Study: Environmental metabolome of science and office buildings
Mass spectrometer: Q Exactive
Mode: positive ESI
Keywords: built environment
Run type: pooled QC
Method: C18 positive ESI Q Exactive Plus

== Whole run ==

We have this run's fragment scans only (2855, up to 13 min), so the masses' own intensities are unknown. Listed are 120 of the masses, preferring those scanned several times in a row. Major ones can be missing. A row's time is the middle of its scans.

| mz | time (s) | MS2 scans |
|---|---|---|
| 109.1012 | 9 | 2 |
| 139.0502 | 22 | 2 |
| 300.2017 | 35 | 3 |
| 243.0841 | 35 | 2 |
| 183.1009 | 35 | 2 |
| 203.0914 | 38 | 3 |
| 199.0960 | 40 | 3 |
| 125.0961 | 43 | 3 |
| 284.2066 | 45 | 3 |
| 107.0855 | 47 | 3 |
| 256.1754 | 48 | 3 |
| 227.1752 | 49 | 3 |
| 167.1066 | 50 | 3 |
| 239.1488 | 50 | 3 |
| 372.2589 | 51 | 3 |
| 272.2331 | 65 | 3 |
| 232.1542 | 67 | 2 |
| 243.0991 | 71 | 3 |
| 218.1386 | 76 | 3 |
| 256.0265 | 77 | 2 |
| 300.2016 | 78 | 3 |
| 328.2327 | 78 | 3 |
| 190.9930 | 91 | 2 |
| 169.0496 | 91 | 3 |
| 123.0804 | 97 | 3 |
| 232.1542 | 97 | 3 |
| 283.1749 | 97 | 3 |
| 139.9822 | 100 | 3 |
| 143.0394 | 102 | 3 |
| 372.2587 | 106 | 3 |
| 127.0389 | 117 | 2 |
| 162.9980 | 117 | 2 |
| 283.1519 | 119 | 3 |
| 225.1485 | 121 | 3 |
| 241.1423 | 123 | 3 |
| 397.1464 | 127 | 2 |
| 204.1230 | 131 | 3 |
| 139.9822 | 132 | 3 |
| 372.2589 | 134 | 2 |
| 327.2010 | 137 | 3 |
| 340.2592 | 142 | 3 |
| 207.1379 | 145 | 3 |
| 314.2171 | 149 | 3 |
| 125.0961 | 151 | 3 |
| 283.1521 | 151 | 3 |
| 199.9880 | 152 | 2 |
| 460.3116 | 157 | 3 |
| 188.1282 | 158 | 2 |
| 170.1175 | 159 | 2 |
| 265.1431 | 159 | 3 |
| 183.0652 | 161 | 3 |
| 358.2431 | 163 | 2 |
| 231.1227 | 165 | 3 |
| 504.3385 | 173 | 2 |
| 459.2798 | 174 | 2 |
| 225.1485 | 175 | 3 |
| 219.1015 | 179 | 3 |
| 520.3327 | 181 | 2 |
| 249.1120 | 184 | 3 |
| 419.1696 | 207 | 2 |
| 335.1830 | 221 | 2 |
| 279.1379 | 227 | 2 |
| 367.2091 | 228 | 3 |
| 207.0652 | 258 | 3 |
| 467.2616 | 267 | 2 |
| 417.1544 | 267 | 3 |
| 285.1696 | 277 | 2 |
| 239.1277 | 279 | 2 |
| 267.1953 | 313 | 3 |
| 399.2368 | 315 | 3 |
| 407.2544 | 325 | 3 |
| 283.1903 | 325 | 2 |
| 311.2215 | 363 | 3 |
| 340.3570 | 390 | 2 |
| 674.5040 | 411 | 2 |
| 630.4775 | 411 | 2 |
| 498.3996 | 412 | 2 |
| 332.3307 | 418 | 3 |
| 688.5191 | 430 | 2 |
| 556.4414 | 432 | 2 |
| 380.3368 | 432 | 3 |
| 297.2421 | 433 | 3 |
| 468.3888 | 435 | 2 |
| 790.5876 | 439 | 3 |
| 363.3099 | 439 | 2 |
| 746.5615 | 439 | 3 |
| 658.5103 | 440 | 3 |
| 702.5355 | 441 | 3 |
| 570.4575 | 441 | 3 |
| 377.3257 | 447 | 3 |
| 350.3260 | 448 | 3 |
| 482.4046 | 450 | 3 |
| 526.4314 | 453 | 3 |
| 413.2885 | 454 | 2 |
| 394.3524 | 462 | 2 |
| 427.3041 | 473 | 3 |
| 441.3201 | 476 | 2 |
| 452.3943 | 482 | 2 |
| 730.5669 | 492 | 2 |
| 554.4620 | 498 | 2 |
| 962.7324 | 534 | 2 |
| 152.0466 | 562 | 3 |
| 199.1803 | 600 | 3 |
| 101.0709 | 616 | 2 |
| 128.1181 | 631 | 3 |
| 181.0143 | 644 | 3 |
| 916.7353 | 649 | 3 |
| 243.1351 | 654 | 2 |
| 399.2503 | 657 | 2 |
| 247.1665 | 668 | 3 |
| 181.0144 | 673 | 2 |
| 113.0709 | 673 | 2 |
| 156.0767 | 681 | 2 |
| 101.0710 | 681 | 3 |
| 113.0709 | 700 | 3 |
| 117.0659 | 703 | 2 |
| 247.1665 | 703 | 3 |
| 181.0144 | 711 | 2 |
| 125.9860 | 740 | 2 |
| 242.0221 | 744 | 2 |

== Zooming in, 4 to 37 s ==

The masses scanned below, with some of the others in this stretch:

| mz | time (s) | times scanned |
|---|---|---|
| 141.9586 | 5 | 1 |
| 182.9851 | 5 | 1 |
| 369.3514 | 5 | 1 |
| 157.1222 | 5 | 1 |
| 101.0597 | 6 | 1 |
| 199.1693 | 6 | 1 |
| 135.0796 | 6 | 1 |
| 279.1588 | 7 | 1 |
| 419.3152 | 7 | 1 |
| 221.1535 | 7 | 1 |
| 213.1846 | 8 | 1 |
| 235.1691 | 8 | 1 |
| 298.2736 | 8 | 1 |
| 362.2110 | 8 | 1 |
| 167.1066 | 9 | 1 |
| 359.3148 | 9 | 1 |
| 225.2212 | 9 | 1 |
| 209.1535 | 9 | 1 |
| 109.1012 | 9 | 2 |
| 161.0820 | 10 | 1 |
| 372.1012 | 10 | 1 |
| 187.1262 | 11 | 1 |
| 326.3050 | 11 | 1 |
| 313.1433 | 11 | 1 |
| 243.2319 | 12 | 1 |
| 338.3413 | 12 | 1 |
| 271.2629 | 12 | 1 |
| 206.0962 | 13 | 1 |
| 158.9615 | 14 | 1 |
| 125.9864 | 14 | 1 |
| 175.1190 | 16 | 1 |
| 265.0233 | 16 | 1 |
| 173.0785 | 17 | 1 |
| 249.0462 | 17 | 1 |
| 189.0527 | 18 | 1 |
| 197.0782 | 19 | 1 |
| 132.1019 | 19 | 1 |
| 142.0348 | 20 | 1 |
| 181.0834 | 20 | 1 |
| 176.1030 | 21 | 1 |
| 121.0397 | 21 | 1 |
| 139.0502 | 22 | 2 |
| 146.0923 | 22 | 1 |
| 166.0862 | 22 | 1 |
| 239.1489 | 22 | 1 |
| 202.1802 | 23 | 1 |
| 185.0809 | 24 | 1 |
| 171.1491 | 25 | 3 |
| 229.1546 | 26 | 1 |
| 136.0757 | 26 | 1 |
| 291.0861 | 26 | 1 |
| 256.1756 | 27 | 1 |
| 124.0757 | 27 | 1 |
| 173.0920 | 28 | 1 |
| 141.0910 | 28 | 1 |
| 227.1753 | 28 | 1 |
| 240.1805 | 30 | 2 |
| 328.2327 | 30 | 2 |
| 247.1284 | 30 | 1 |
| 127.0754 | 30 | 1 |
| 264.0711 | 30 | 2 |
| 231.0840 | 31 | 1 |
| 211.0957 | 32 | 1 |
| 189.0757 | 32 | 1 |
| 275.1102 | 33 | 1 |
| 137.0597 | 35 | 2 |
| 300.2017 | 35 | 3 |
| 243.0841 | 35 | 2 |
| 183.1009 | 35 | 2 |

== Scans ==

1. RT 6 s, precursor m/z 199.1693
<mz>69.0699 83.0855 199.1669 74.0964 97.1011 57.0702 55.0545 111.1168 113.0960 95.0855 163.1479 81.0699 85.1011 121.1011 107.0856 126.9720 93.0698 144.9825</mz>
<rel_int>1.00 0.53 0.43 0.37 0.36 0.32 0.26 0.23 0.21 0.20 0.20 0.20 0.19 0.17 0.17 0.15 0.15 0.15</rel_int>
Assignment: Fragment formulas: 97.1011 C7H13+, 83.0855 C6H11+, 69.0699 C5H9+, 57.0702 C4H9+. The ion is C12H23O2+. Estimated probability 1.00.

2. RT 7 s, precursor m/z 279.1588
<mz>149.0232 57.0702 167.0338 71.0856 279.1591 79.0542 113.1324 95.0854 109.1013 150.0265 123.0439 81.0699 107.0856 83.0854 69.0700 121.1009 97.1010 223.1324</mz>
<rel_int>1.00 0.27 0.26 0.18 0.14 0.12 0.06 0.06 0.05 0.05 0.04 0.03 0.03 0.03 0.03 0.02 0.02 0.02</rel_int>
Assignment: Likely formula C16H22O4 ([M+H]+, ion C16H23O4+). Estimated probability 0.94. Likely class: Benzene and substituted derivatives.
Candidates for C16H22O4 [M+H]+, with the chance of each: 0.17 Mono(2-ethylhexyl) terephthalate, CCCCC(CC)COC(=O)c1ccc(C(=O)O)cc1 | 0.03 4-octoxycarbonylbenzoic acid, CCCCCCCCOC(=O)c1ccc(C(=O)O)cc1 | 0.03 3-(2-ethylhexoxycarbonyl)benzoic acid, CCCCC(CC)COC(=O)c1cccc(C(=O)O)c1 | 0.77 not listed

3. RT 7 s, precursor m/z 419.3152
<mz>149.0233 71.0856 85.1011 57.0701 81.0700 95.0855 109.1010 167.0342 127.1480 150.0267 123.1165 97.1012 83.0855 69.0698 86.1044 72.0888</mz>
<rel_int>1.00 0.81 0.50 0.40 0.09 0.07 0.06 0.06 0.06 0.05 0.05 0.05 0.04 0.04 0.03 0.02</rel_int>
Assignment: Assigned ions: 149.0233 C8H5O3+, 85.1011 C6H13+, 71.0856 C5H11+, 57.0701 C4H9+. The ion is C26H43O4+. Estimated probability 1.00. Likely class: Benzene and substituted derivatives.

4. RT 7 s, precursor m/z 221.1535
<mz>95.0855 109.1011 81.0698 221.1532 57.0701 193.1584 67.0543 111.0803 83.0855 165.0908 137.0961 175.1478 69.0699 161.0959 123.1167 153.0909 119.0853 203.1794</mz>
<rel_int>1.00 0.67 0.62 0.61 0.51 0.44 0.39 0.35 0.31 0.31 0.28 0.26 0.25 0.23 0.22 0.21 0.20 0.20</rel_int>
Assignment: Fragment formulas: 193.1584 C13H21O+, 109.1011 C8H13+, 95.0855 C7H11+, 81.0698 C6H9+, 67.0543 C5H7+, 57.0701 C4H9+. The ion is C14H21O2+. Estimated probability 1.00.

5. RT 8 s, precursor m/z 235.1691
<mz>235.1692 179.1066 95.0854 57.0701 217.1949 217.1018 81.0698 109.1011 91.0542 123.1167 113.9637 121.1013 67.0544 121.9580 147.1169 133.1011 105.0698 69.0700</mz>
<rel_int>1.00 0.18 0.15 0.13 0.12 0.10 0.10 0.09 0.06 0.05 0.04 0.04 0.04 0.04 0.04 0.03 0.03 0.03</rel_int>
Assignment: Fragments: 179.1066 C11H15O2+, 95.0854 C7H11+, 57.0701 C4H9+. Likely formula C15H22O2 ([M+H]+, ion C15H23O2+). Estimated probability 0.95.
Candidates for C15H22O2 [M+H]+, with the chance of each: 0.11 3,5-Ditert-butyl-4-hydroxybenzaldehyde, CC(C)(C)c1cc(C=O)cc(C(C)(C)C)c1O | 0.11 3,5-Di-tert-butylsalicylaldehyde, CC(C)(C)c1cc(C=O)c(O)c(C(C)(C)C)c1 | 0.04 3,5-Di-tert-butylbenzoic acid, CC(C)(C)c1cc(C(=O)O)cc(C(C)(C)C)c1 | 0.74 not listed

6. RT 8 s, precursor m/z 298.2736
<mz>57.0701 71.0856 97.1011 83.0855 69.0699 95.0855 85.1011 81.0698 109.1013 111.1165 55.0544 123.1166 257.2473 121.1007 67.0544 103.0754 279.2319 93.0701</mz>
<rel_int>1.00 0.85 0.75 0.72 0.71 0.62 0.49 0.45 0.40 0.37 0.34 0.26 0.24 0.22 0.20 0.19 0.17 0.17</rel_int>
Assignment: Assigned product ions: 97.1011 C7H13+, 71.0856 C5H11+, 57.0701 C4H9+. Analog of FA 18:1 amide; mass difference +15.9949, +O. Likely C18H35NO2, observed as [M+H]+. Most simply an extra oxygen (hydroxylated or oxidized form), position undetermined. The link is tentative.

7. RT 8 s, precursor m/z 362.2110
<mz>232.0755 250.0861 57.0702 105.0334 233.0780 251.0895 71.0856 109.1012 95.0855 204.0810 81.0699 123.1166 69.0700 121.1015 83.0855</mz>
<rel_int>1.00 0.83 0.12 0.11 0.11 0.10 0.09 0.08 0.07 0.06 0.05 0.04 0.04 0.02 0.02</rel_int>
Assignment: Fragment formulas: 250.0861 C16H12NO2+, 232.0755 C16H10NO+, 204.0810 C15H10N+, 105.0334 C7H5O+, 71.0856 C5H11+, 57.0702 C4H9+. Level 3: C24H27NO2 | [M+H]+ | Octocrylene or isomer | CCCCC(CC)COC(=O)C(C#N)=C(c1ccccc1)c1ccccc1. Class: Benzene and substituted derivatives.

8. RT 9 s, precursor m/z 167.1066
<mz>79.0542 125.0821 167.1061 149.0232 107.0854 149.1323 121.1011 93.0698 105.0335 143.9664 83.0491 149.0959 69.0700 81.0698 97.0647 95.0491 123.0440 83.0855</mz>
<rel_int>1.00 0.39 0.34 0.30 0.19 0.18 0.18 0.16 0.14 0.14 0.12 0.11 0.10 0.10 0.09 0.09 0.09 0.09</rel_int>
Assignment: Assigned ions: 107.0854 C8H11+, 79.0542 C6H7+. The ion is C10H15O2+. Estimated probability 0.98.

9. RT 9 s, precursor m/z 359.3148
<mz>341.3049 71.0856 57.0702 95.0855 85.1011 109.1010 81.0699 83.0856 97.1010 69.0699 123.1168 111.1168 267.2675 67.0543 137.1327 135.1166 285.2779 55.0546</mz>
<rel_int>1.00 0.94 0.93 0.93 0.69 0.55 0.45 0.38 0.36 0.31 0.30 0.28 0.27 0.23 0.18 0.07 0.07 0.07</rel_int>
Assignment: Likely formula C21H42O4 ([M+H]+, ion C21H43O4+). Estimated probability 0.99. Likely class: Glycerolipids.

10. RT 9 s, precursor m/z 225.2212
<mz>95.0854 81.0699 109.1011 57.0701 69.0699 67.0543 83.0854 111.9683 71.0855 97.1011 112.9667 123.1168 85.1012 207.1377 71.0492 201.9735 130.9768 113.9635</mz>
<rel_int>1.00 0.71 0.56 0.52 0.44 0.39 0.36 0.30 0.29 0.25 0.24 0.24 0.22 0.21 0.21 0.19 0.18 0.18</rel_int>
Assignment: Assigned product ions: 109.1011 C8H13+, 95.0854 C7H11+, 81.0699 C6H9+. The ion is C15H29O+. Estimated probability 1.00.
Candidates, with the chance of each: 0.08 pentadec-2-en-4-one, CC=CC(=O)CCCCCCCCCCC as [M+H]+ | 0.04 2-hydroxypentadecan-4-one, CCCCCCCCCCCC(=O)CC(C)O as [M+H-H2O]+ | 0.03 1-hydroxypentadecan-4-one, CCCCCCCCCCCC(=O)CCCO as [M+H-H2O]+ | 0.03 pentadec-3-en-2-one, CCCCCCCCCCCC=CC(C)=O as [M+H]+ | 0.82 not listed

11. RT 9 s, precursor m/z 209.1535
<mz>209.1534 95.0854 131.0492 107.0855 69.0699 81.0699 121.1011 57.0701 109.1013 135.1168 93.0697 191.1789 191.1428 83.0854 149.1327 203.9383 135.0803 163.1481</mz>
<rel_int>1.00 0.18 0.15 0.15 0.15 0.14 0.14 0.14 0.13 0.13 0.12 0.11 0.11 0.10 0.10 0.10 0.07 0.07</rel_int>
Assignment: Fragments: 107.0855 C8H11+, 95.0854 C7H11+. The ion is C13H21O2+. Estimated probability 1.00.

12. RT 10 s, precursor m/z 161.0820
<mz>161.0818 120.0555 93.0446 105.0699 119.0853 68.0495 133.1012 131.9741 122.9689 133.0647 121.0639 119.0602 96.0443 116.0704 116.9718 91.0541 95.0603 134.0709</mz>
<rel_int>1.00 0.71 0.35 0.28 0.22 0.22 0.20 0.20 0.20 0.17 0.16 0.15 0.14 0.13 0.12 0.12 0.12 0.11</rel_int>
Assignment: Fragment formulas: 120.0555 C6H6N3+, 93.0446 C5H5N2+. The ion is C8H9N4+. Estimated probability 1.00.

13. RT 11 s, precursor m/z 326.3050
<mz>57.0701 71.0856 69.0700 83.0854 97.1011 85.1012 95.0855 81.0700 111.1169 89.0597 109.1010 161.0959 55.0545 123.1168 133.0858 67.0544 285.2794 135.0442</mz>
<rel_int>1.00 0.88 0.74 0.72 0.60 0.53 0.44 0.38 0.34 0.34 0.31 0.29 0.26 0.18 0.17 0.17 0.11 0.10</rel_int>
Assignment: Assigned ions: 71.0856 C5H11+, 69.0700 C5H9+, 57.0701 C4H9+. The ion is C20H40NO2+. Estimated probability 0.99.

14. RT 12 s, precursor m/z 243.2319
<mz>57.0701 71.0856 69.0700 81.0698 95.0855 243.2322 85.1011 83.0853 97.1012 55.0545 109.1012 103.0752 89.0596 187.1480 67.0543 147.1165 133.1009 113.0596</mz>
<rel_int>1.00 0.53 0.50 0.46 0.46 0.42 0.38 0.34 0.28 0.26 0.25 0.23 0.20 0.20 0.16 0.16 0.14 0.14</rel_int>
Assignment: Fragment formulas: 95.0855 C7H11+, 85.1011 C6H13+, 81.0698 C6H9+, 71.0856 C5H11+, 69.0700 C5H9+, 57.0701 C4H9+. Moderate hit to Pentadecanoic acid, CCCCCCCCCCCCCCC(=O)O; C15H30O2 as [M+H]+. The formula is firmer than the structure. In shorthand, FA 15:0. Chain isomers are possible. Belongs to Lipids and lipid-like molecules > Fatty Acyls.

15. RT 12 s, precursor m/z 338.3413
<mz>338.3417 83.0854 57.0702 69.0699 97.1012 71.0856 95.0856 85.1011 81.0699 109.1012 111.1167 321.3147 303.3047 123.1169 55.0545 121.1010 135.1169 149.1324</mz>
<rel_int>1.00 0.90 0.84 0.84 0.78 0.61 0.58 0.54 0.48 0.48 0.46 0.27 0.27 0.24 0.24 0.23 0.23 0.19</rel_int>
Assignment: Fragments: 83.0854 C6H11+, 69.0699 C5H9+, 57.0702 C4H9+. The ion is C22H44NO+. Estimated probability 1.00. Likely class: Fatty Acyls.

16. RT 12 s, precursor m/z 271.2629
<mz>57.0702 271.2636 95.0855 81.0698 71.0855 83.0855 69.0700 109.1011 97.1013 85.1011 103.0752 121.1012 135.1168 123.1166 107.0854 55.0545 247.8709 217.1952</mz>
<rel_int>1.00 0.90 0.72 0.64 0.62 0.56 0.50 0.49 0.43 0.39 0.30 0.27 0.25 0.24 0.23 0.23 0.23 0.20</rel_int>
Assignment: Assigned ions: 95.0855 C7H11+, 81.0698 C6H9+, 57.0702 C4H9+. Likely formula C17H34O2 ([M+H]+, ion C17H35O2+). Estimated probability 0.94. Likely class: Fatty Acyls.
Candidates for C17H34O2 [M+H]+, with the chance of each: 0.36 Methyl hexadecanoate, CCCCCCCCCCCCCCCC(=O)OC | 0.64 not listed

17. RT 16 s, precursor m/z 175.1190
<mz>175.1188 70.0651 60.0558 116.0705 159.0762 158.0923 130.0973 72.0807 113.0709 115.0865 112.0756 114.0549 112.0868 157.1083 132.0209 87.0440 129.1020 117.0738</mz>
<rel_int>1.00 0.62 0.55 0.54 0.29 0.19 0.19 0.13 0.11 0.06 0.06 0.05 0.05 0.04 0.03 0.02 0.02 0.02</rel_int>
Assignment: Fragments: 158.0923 C6H12N3O2+, 130.0973 C5H12N3O+, 116.0705 C5H10NO2+, 113.0709 C5H9N2O+, 72.0807 C4H10N+, 70.0651 C4H8N+. [M+H]+, C6H14N4O2, N=C(N)NCCCC(N)C(=O)O, Arginine [level 2]. Belongs to Carboxylic acids and derivatives.

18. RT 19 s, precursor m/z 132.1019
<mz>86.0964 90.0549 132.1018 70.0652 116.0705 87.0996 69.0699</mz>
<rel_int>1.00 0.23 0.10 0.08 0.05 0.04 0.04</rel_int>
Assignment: Fragment formulas: 90.0549 C3H8NO2+, 86.0964 C5H12N+, 70.0652 C4H8N+. The ion is C6H14NO2+. Estimated probability 1.00. Likely class: Carboxylic acids and derivatives.

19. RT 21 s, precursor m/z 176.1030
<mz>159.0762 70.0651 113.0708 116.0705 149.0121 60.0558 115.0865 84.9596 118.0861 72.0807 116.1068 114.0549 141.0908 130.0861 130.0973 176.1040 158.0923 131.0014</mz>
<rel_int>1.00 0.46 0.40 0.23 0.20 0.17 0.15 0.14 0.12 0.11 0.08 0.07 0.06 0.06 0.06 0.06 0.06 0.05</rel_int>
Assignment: Peaks explained: 159.0762 C6H11N2O3+, 70.0651 C4H8N+. Level 3: C6H13N3O3 | [M+H]+ | Citrulline or isomer | NC(=O)NCCCC(N)C(=O)O. Belongs to Carboxylic acids and derivatives.

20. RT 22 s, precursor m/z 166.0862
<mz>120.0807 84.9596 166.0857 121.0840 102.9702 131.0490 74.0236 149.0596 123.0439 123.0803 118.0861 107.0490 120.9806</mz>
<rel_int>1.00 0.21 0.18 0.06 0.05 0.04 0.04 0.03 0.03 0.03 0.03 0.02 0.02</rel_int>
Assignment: The ion is C9H12NO2+. Estimated probability 1.00. Likely class: Carboxylic acids and derivatives.

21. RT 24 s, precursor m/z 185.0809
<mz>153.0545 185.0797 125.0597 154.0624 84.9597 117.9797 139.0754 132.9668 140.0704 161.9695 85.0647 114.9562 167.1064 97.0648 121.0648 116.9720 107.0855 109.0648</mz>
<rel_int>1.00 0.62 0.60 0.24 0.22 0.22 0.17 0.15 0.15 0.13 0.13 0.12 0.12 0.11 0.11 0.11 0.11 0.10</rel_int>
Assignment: Assigned ions: 153.0545 C8H9O3+, 125.0597 C7H9O2+. The ion is C9H13O4+. Estimated probability 1.00.
Candidates for C9H12O4 [M+H]+, with the chance of each: 0.07 3,4,5-Trimethoxyphenol, COc1cc(O)cc(OC)c1OC | 0.05 5-methoxy-4,10-dioxatricyclo[5.2.1.02,6]decan-3-one, COC1OC(=O)C2C3CCC(O3)C12 | 0.88 not listed

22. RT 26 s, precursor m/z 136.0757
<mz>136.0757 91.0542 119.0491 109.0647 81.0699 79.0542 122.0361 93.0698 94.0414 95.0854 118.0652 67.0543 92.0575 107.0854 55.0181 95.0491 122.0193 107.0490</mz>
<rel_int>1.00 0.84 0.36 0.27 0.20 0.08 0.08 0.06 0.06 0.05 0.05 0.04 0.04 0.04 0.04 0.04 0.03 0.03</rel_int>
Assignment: Fragments: 119.0491 C8H7O+, 91.0542 C7H7+. The ion is C8H10NO+. Estimated probability 1.00.

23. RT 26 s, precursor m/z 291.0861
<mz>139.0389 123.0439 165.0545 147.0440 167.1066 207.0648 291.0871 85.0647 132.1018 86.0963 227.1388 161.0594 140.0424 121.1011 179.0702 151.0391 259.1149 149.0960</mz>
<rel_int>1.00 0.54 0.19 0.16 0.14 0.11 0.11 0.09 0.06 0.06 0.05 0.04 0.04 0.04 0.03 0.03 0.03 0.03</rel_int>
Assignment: Fragments: 165.0545 C9H9O3+, 147.0440 C9H7O2+, 139.0389 C7H7O3+, 123.0439 C7H7O2+. Level 3: C15H14O6 | [M+H]+ | epicatechin or isomer | c1(O)cc(O)c2c(c1)OC(c1ccc(O)c(O)c1)C(O)C2 The isomer 3`,4,4`,5,7-Pentahydroxyflavan (Oc1cc(O)c2c(c1)OC(c1ccc(O)c(O)c1)CC2O) fits about as well. (Phenylpropanoids and polyketides > Flavonoids)

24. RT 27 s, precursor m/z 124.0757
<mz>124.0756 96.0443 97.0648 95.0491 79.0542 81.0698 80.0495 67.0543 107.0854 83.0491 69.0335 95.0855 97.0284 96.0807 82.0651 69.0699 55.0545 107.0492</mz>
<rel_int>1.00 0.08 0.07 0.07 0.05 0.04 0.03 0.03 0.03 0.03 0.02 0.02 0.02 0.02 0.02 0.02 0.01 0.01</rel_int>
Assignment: Assigned product ions: 97.0648 C6H9O+, 96.0443 C5H6NO+, 95.0491 C6H7O+, 81.0698 C6H9+, 80.0495 C5H6N+, 79.0542 C6H7+. The ion is C7H10NO+. Estimated probability 0.97.

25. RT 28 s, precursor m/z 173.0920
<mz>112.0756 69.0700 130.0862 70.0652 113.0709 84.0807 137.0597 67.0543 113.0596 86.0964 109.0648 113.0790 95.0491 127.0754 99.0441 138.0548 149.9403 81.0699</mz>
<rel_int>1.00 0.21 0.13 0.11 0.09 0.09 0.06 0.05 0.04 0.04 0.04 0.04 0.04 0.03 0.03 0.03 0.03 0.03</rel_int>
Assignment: The ion is C7H13N2O3+. Estimated probability 0.99.

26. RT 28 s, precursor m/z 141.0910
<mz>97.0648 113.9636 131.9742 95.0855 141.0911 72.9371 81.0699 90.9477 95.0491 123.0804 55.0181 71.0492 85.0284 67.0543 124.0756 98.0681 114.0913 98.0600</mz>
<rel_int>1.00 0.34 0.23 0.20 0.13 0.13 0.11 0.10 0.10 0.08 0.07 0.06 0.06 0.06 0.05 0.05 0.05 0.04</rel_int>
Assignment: Fragment formulas: 97.0648 C6H9O+, 95.0855 C7H11+, 95.0491 C6H7O+, 81.0699 C6H9+. The ion is C8H13O2+. Estimated probability 0.99.

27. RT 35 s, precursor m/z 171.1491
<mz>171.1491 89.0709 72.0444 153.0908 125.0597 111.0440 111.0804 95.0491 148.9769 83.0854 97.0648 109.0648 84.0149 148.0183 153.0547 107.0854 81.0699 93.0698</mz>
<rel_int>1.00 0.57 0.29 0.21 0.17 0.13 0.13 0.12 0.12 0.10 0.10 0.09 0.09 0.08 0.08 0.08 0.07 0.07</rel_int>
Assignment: Peaks explained: 89.0709 C3H9N2O+, 72.0444 C3H6NO+. Likely formula C9H18N2O ([M+H]+, ion C9H19N2O+). Estimated probability 0.84.

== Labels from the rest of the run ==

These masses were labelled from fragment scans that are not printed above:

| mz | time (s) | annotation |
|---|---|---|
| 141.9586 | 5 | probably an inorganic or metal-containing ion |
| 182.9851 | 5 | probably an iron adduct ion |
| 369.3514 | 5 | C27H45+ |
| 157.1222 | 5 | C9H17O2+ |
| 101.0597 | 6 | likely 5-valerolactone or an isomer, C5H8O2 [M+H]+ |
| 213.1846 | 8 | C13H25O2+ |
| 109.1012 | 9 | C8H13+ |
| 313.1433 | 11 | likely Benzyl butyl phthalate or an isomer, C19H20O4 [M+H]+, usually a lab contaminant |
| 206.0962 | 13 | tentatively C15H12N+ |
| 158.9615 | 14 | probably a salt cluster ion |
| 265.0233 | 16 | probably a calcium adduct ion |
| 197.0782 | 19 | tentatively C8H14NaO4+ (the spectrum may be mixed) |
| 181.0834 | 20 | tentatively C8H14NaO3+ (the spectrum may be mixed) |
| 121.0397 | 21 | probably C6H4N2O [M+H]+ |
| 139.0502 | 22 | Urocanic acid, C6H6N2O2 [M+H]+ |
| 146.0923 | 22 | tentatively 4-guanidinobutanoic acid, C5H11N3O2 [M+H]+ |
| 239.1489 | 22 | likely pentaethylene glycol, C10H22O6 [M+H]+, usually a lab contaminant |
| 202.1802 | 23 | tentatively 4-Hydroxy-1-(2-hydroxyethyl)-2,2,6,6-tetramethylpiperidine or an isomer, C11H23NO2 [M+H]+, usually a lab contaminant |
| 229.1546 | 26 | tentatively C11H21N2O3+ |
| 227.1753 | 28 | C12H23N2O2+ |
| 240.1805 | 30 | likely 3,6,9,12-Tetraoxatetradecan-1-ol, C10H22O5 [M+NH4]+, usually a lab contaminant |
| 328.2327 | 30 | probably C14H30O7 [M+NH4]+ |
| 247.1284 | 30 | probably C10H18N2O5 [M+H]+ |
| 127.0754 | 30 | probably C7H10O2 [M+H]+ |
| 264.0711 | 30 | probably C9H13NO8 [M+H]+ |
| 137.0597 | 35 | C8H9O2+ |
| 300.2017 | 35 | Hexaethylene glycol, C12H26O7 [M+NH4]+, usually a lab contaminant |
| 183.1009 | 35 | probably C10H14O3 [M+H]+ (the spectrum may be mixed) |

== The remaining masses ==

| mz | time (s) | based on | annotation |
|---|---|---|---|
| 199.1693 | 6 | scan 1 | C12H23O2+ |
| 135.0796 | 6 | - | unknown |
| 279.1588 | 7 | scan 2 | probably C16H22O4 [M+H]+ |
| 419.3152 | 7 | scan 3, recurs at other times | C26H43O4+ (perhaps background, or a peak's tail) |
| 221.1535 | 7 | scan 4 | C14H21O2+ |
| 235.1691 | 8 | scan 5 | probably C15H22O2 [M+H]+ |
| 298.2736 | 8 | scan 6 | probably C18H35NO2 [M+H]+ |
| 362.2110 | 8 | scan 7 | tentatively Octocrylene or an isomer, C24H27NO2 [M+H]+, usually a lab contaminant |
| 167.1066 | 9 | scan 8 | C10H15O2+ |
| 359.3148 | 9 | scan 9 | probably C21H42O4 [M+H]+ |
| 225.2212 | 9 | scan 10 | C15H29O+ |
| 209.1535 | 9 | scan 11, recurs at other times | C13H21O2+ (perhaps background, or a peak's tail) |
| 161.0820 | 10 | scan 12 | C8H9N4+ |
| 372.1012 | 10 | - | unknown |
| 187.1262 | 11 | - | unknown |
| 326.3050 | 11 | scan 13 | C20H40NO2+ |
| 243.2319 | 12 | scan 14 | tentatively Pentadecanoic acid or an isomer, C15H30O2 [M+H]+ |
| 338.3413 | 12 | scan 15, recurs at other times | C22H44NO+ (perhaps background, or a peak's tail) |
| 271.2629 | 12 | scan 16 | probably C17H34O2 [M+H]+ |
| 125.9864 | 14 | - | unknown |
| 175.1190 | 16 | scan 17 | putatively Arginine, C6H14N4O2 [M+H]+ |
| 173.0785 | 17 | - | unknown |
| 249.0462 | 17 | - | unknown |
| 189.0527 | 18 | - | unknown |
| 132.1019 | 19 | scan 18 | C6H14NO2+ |
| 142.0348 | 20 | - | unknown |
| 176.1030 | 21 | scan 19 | tentatively Citrulline or an isomer, C6H13N3O3 [M+H]+ |
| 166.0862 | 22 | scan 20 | C9H12NO2+ |
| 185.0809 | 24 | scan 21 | C9H13O4+ |
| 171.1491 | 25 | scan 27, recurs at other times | probably C9H18N2O [M+H]+ (perhaps background, or a peak's tail) |
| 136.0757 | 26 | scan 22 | C8H10NO+ |
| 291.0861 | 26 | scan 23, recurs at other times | tentatively epicatechin or an isomer, C15H14O6 [M+H]+ (perhaps background, or a peak's tail) |
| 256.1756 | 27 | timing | probably [M+NH4]+ of the molecule that gives 239.1489 (likely pentaethylene glycol), usually a lab contaminant |
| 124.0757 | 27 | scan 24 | C7H10NO+ |
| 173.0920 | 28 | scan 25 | C7H13N2O3+ |
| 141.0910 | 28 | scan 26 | C8H13O2+ |
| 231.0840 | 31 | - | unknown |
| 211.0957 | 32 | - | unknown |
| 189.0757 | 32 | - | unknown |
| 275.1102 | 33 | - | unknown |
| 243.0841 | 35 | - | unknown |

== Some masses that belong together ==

- At 22 s, 2 masses probably come from one molecule, likely pentaethylene glycol (C10H22O6), usually a lab contaminant: 239.1489 [M+H]+ and 256.1756 [M+NH4]+.